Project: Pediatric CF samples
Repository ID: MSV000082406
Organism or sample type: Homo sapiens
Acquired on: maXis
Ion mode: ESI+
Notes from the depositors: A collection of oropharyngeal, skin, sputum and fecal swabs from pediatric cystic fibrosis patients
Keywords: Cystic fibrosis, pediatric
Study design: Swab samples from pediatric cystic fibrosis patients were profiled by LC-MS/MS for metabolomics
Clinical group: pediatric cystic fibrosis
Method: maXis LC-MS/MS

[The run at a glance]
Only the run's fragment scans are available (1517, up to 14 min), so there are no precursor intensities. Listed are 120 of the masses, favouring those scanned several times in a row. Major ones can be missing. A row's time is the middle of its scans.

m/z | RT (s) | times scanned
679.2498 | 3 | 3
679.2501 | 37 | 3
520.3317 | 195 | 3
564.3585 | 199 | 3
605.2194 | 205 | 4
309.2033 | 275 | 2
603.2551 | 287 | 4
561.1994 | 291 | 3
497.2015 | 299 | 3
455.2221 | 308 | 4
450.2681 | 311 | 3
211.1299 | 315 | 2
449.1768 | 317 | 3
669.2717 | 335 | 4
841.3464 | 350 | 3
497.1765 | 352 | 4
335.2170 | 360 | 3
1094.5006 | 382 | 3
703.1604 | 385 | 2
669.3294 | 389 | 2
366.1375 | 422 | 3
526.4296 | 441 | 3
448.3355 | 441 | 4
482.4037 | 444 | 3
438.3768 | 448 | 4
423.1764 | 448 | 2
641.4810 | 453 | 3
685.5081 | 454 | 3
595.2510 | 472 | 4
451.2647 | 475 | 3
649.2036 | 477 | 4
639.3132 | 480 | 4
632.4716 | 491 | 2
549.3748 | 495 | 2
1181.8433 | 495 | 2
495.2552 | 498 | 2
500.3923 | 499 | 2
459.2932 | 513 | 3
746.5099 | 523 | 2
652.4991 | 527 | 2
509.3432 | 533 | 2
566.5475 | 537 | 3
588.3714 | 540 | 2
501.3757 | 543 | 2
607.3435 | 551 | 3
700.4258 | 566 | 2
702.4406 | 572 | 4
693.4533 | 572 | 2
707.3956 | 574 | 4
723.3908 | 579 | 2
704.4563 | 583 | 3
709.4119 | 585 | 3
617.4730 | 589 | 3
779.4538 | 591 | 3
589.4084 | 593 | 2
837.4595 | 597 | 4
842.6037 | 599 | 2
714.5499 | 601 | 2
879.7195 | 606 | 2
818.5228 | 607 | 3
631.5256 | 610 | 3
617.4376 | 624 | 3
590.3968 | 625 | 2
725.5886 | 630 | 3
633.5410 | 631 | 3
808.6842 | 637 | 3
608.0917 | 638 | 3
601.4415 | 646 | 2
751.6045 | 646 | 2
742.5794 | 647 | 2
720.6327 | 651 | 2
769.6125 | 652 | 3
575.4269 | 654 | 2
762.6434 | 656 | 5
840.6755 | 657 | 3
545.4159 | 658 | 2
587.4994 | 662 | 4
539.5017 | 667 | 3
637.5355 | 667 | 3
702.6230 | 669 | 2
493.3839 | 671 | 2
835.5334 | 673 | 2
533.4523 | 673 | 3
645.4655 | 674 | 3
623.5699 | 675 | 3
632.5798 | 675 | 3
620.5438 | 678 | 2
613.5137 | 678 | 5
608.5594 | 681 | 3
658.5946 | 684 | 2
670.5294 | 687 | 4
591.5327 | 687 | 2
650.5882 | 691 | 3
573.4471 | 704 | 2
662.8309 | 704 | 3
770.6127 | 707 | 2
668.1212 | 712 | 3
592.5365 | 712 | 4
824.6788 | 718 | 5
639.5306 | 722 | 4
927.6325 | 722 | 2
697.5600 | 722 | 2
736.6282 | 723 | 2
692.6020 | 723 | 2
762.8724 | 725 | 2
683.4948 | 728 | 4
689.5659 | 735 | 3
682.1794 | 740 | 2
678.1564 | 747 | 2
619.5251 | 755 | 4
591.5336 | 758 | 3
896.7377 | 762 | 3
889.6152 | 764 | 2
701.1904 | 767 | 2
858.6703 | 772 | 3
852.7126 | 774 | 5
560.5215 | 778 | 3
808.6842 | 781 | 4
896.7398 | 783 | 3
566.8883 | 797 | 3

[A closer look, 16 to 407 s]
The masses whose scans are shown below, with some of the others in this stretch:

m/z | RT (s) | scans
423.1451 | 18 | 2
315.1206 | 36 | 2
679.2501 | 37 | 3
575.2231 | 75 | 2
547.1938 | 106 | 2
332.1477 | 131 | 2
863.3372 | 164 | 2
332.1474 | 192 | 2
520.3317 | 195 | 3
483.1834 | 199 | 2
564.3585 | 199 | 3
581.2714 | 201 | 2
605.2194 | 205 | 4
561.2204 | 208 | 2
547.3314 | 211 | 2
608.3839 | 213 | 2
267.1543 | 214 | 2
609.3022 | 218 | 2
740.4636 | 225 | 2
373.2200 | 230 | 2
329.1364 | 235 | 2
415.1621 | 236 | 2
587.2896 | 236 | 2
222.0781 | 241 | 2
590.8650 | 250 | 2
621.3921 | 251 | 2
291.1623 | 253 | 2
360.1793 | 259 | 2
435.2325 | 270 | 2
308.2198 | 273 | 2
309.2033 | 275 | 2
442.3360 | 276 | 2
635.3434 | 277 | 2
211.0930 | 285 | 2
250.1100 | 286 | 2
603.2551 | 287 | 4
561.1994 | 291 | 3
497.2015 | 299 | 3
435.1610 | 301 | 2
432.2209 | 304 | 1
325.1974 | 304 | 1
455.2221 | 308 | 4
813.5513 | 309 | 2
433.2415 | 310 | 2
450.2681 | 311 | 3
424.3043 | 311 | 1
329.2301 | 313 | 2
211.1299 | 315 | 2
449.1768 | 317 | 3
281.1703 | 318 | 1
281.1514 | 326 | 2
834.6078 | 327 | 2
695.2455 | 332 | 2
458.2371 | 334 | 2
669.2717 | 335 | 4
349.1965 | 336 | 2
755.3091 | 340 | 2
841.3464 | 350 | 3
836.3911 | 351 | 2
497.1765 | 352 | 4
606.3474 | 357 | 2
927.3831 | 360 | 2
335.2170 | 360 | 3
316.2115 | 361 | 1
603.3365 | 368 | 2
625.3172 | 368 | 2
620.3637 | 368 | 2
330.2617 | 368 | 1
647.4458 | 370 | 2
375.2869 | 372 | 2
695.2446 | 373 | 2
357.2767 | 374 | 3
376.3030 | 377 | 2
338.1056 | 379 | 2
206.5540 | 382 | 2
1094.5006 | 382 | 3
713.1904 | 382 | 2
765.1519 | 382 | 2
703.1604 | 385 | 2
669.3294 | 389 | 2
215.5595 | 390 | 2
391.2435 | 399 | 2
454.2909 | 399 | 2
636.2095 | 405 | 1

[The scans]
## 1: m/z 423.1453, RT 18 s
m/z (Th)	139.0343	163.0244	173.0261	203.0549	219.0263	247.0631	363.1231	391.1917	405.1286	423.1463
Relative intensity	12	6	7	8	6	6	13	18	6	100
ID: Losses from the precursor: C2H4O2 to 363.1231. Formula: undetermined. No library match.

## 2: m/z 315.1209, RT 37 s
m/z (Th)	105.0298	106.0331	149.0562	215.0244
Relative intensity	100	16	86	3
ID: Tentatively Diethylene glycol dibenzoate, O=C(OCCOCCOC(=O)c1ccccc1)c1ccccc1 (C18H18O5, [M+H]+). Some main peaks are unassigned, so the spectrum may be mixed.

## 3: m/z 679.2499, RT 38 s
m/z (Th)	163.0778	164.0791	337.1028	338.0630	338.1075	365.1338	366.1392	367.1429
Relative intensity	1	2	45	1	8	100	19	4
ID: Ion C27H43N4O14S+; neutral C27H42N4O14S, RDBE 9; structure open.

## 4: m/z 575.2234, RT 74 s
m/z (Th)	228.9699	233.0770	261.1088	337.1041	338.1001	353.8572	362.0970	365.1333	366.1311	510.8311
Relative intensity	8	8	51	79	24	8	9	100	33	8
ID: Likely formula C31H36O9 ([M+Na]+, ion C31H36NaO9+).
Annotated peaks: 233.0770 = C11H14NaO4+; 261.1088 = C13H18NaO4+; 337.1041 = C18H18NaO5+; 338.1001 = C16H18O8+•; 365.1333 = C20H22NaO5+; 366.1311 = C18H22O8+•

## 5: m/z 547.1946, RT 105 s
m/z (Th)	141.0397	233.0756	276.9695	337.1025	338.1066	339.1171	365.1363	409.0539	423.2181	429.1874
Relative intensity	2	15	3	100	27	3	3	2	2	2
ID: Candidate ion formulas, none certain: C23H35N2O11S+ 0.17. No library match.

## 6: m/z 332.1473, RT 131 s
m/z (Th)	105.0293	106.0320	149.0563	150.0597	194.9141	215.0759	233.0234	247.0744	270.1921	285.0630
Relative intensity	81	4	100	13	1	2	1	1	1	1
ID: Composition C18H22NO5+; not identified further. This scan alone may not settle the call. Some main peaks are unassigned, so the spectrum may be mixed.

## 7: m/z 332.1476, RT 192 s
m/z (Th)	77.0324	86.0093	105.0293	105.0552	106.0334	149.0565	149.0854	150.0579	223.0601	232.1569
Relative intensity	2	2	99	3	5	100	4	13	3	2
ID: Composition C18H22NO5+; not identified further. This scan alone may not settle the call. Some main peaks are unassigned, so the spectrum may be mixed.

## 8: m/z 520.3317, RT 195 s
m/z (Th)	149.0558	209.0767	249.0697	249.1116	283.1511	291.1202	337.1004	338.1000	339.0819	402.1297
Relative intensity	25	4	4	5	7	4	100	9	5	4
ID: Composition C22H50NO12+; not identified further. This scan alone may not settle the call. Some main peaks are unassigned, so the spectrum may be mixed.

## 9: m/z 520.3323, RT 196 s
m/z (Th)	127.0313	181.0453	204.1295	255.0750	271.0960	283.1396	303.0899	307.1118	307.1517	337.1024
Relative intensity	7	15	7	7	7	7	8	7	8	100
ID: Tentative composition C22H50NO12+. This scan alone may not settle the call. Some main peaks are unassigned, so the spectrum may be mixed.

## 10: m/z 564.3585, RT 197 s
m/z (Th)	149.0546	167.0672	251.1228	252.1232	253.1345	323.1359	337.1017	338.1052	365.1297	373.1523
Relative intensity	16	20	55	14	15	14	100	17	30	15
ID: Tentative composition C24H54NO13+. This scan alone may not settle the call. Some main peaks are unassigned, so the spectrum may be mixed.

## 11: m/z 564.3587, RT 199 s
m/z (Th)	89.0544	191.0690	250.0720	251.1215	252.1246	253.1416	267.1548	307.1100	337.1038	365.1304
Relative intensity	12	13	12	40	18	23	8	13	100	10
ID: Tentative composition C24H54NO13+. This scan alone may not settle the call. Some main peaks are unassigned, so the spectrum may be mixed.

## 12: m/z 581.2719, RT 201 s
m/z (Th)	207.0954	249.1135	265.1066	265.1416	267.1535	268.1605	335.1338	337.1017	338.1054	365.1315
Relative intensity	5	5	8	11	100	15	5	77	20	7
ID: Tentative composition C31H42NaO9+. This scan alone may not settle the call. Some main peaks are unassigned, so the spectrum may be mixed.

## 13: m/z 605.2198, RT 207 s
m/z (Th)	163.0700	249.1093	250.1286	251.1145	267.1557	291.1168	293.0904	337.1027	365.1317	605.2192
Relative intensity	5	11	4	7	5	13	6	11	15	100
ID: Tentative composition C28H38NaO13+. This scan alone may not settle the call.

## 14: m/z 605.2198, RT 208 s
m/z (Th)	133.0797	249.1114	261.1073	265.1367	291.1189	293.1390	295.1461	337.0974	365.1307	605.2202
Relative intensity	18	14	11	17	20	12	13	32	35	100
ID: Tentative composition C28H38NaO13+. This scan alone may not settle the call.

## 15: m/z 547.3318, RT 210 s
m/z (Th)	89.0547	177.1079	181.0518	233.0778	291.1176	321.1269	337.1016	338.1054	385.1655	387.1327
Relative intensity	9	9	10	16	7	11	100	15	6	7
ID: Tentative composition C24H51O13+. This ion alone may not settle the call. Some main peaks are unassigned, so the spectrum may be mixed.

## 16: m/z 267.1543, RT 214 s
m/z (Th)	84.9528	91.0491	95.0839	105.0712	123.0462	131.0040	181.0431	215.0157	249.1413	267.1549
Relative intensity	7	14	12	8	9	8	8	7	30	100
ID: Tentative composition C13H24NaO4+. This scan alone may not settle the call.

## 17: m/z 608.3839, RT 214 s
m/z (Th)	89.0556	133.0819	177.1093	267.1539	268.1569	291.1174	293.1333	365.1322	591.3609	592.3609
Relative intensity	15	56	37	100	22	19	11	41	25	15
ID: Composition C26H58NO14+; not identified further. This scan alone may not settle the call. Some main peaks are unassigned, so the spectrum may be mixed.

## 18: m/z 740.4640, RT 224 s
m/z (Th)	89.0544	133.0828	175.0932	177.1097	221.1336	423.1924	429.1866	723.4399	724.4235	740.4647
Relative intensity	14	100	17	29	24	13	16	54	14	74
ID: Tentative composition C32H70NO17+. This scan alone may not settle the call.

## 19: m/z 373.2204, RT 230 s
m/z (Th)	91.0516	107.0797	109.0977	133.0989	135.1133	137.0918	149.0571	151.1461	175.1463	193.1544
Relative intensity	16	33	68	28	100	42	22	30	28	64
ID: Composition C19H33O7+; not identified further. This scan alone may not settle the call. Some main peaks are unassigned, so the spectrum may be mixed.

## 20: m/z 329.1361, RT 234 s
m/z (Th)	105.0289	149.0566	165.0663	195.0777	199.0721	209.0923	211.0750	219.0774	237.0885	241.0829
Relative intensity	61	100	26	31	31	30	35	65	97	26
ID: Formula: undetermined. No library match.

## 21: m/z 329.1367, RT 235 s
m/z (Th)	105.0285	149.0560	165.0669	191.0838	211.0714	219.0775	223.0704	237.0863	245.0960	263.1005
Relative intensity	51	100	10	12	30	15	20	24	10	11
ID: Tentative composition C19H21O5+. Some main peaks are unassigned, so the spectrum may be mixed.

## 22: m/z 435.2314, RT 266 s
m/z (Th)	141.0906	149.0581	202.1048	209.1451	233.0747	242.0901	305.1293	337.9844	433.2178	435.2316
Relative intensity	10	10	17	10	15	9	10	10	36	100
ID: By mass alone: 141.0906 C8H13O2+. Formula: undetermined. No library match.

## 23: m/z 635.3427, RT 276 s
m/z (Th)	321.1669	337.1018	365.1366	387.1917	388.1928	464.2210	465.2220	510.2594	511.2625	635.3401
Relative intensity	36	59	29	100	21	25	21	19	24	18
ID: Formula: undetermined. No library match.

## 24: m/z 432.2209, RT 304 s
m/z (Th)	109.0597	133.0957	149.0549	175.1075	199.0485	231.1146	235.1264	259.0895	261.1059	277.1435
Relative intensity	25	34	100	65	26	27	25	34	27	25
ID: Tentative composition C20H34NO9+. This ion alone may not settle the call. Some main peaks are unassigned, so the spectrum may be mixed.

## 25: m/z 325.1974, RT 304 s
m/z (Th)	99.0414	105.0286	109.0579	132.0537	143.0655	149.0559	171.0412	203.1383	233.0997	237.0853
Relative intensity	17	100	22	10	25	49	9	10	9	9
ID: Formula: undetermined. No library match.

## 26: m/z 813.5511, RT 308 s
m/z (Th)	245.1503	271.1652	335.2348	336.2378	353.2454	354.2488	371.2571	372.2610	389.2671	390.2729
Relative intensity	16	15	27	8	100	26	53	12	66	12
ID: Composition C48H77O10+; not identified further.
Annotated peaks: 335.2348 = C24H31O+; 353.2454 = C24H33O2+; 371.2571 = C24H35O3+; 389.2671 = C24H37O4+

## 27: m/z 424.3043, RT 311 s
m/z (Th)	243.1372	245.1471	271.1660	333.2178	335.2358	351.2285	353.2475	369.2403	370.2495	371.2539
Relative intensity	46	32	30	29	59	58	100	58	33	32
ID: Tentatively 3-alpha-7-beta-12-keto, CC(CCC(=O)O)C1CCC2C3C(O)CC4CC(O)CCC4(C)C3CC(=O)C12C (C24H38O5, [M+NH4]+). Some main peaks are unassigned, so the spectrum may be mixed.

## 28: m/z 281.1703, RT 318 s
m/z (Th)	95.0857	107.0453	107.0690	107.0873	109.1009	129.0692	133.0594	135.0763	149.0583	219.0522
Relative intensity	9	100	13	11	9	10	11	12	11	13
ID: By mass alone: 109.1009 C8H13+, 95.0857 C7H11+. Candidate ion formulas, none certain: C11H25N2O6+ 0.11. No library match.

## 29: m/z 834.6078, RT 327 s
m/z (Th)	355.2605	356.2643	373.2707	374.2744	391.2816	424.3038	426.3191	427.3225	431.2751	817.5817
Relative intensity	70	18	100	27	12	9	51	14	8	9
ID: Composition C48H84NO10+; not identified further.
Annotated peaks: 355.2605 = C24H35O2+; 373.2707 = C24H37O3+; 391.2816 = C24H39O4+; 424.3038 = C24H42NO5+; 426.3191 = C24H44NO5+; 817.5817 = C48H81O10+ (NH3 lost)

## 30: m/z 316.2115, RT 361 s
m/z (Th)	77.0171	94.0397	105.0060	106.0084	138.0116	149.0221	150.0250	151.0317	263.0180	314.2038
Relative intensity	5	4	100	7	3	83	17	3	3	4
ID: Tentative composition C16H30NO5+.
Annotated peaks: 149.0221 = C8H5O3+

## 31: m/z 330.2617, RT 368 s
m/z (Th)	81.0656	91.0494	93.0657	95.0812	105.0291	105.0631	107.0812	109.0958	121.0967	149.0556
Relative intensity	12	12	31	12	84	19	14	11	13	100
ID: Composition C18H36NO4+; not identified further. This scan alone may not settle the call. Some main peaks are unassigned, so the spectrum may be mixed.

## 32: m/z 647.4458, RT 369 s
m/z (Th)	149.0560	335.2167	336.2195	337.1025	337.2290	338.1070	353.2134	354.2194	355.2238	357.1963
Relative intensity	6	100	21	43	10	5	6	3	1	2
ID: Composition C36H64NaO8+; not identified further.
Annotated peaks: 149.0560 = C7H10NaO2+; 335.2167 = C18H32NaO4+

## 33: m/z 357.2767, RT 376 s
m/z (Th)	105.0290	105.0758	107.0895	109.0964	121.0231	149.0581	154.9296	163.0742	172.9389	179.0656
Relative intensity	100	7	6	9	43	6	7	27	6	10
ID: Tentative composition C24H37O2+. This scan alone may not settle the call. Some main peaks are unassigned, so the spectrum may be mixed.

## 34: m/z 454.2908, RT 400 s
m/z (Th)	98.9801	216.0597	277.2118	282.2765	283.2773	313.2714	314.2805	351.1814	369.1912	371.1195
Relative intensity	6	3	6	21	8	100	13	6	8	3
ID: [M+H]+ of LPE 16:0, C21H44NO7P (rule-based lipid annotation).
Annotated peaks: 313.2714 = C19H37O3+

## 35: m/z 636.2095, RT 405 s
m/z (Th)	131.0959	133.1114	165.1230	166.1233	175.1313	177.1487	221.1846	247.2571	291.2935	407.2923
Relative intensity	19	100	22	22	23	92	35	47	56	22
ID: By mass alone: 165.1230 C6H17N2O3+. Formula: undetermined. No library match.

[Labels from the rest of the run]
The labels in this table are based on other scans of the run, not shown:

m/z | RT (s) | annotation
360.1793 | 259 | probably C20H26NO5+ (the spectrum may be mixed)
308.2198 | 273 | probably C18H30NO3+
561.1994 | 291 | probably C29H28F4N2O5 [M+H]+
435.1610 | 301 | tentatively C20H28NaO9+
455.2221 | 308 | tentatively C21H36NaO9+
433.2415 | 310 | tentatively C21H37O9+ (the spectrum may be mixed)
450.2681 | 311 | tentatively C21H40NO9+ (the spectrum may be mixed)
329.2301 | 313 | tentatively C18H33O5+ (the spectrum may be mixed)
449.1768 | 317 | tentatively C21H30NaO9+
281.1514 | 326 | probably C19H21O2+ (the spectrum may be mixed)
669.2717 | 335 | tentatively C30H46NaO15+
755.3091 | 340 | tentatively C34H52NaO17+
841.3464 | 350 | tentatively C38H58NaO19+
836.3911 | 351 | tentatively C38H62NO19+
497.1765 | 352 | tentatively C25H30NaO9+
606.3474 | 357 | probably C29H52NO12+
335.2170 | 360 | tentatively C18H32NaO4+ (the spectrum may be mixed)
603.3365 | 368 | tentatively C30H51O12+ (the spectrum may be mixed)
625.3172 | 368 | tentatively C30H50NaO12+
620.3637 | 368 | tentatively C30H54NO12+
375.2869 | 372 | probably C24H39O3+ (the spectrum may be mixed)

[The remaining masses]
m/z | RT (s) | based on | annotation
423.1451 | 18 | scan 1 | no label
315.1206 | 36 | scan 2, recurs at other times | tentatively Diethylene glycol dibenzoate, C18H18O5 [M+H]+ (the spectrum may be mixed), usually a lab contaminant (perhaps background, or a peak's tail)
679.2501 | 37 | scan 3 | C27H43N4O14S+
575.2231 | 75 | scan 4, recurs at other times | probably C31H36O9 [M+Na]+ (perhaps background, or a peak's tail)
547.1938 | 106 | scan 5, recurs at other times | no label (perhaps background, or a peak's tail)
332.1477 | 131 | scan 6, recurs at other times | probably C18H22NO5+ (the spectrum may be mixed) (perhaps background, or a peak's tail)
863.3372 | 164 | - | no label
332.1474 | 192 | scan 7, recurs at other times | probably C18H22NO5+ (the spectrum may be mixed) (perhaps background, or a peak's tail)
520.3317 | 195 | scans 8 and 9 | probably C22H50NO12+ (the spectrum may be mixed), in a PEG-type series, so probably a contaminant
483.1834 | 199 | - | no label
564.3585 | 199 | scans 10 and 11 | tentatively C24H54NO13+ (the spectrum may be mixed), in a PEG-type series, so probably a contaminant
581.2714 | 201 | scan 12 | tentatively C31H42NaO9+ (the spectrum may be mixed)
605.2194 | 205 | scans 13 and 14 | tentatively C28H38NaO13+
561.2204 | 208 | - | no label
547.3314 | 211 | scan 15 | tentatively C24H51O13+ (the spectrum may be mixed)
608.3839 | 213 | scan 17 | probably C26H58NO14+ (the spectrum may be mixed), in a PEG-type series, so probably a contaminant
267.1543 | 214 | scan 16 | tentatively C13H24NaO4+
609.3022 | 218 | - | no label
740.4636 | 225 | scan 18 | tentatively C32H70NO17+, in a PEG-type series, so probably a contaminant
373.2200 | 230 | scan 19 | probably C19H33O7+ (the spectrum may be mixed)
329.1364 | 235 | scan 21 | tentatively C19H21O5+ (the spectrum may be mixed)
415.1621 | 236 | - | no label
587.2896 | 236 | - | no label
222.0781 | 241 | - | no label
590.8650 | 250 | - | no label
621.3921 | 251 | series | probably a PEG-type polymer or detergent, in a series 44.026 Da apart in neutral mass
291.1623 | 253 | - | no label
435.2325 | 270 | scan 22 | no label
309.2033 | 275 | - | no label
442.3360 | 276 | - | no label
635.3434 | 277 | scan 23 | no label
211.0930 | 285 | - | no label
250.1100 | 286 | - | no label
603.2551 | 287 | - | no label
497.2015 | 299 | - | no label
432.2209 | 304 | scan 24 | tentatively C20H34NO9+ (the spectrum may be mixed)
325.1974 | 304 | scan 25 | no label
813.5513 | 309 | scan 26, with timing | probably [2M+H]+ of the molecule that gives 424.3043 (tentatively 3-alpha-7-beta-12-keto)
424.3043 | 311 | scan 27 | tentatively 3-alpha-7-beta-12-keto, C24H38O5 [M+NH4]+ (the spectrum may be mixed)
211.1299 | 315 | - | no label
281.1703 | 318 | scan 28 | no label
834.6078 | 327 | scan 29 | C48H84NO10+
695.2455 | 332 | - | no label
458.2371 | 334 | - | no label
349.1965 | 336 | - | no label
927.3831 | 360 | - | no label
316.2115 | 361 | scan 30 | tentatively C16H30NO5+
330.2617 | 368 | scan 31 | probably C18H36NO4+ (the spectrum may be mixed)
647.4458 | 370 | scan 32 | C36H64NaO8+
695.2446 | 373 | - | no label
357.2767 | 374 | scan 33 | tentatively C24H37O2+ (the spectrum may be mixed)
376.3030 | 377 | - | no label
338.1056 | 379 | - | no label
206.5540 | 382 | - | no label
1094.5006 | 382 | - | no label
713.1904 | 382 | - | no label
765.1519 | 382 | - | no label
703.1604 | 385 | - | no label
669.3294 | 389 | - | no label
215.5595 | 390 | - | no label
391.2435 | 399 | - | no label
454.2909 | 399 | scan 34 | LPE 16:0, C21H44NO7P [M+H]+
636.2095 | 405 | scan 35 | no label

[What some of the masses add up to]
- At 311 s, 2 masses probably come from one molecule, tentatively 3-alpha-7-beta-12-keto (C24H38O5): 424.3043 [M+NH4]+ and 813.5513 [2M+H]+.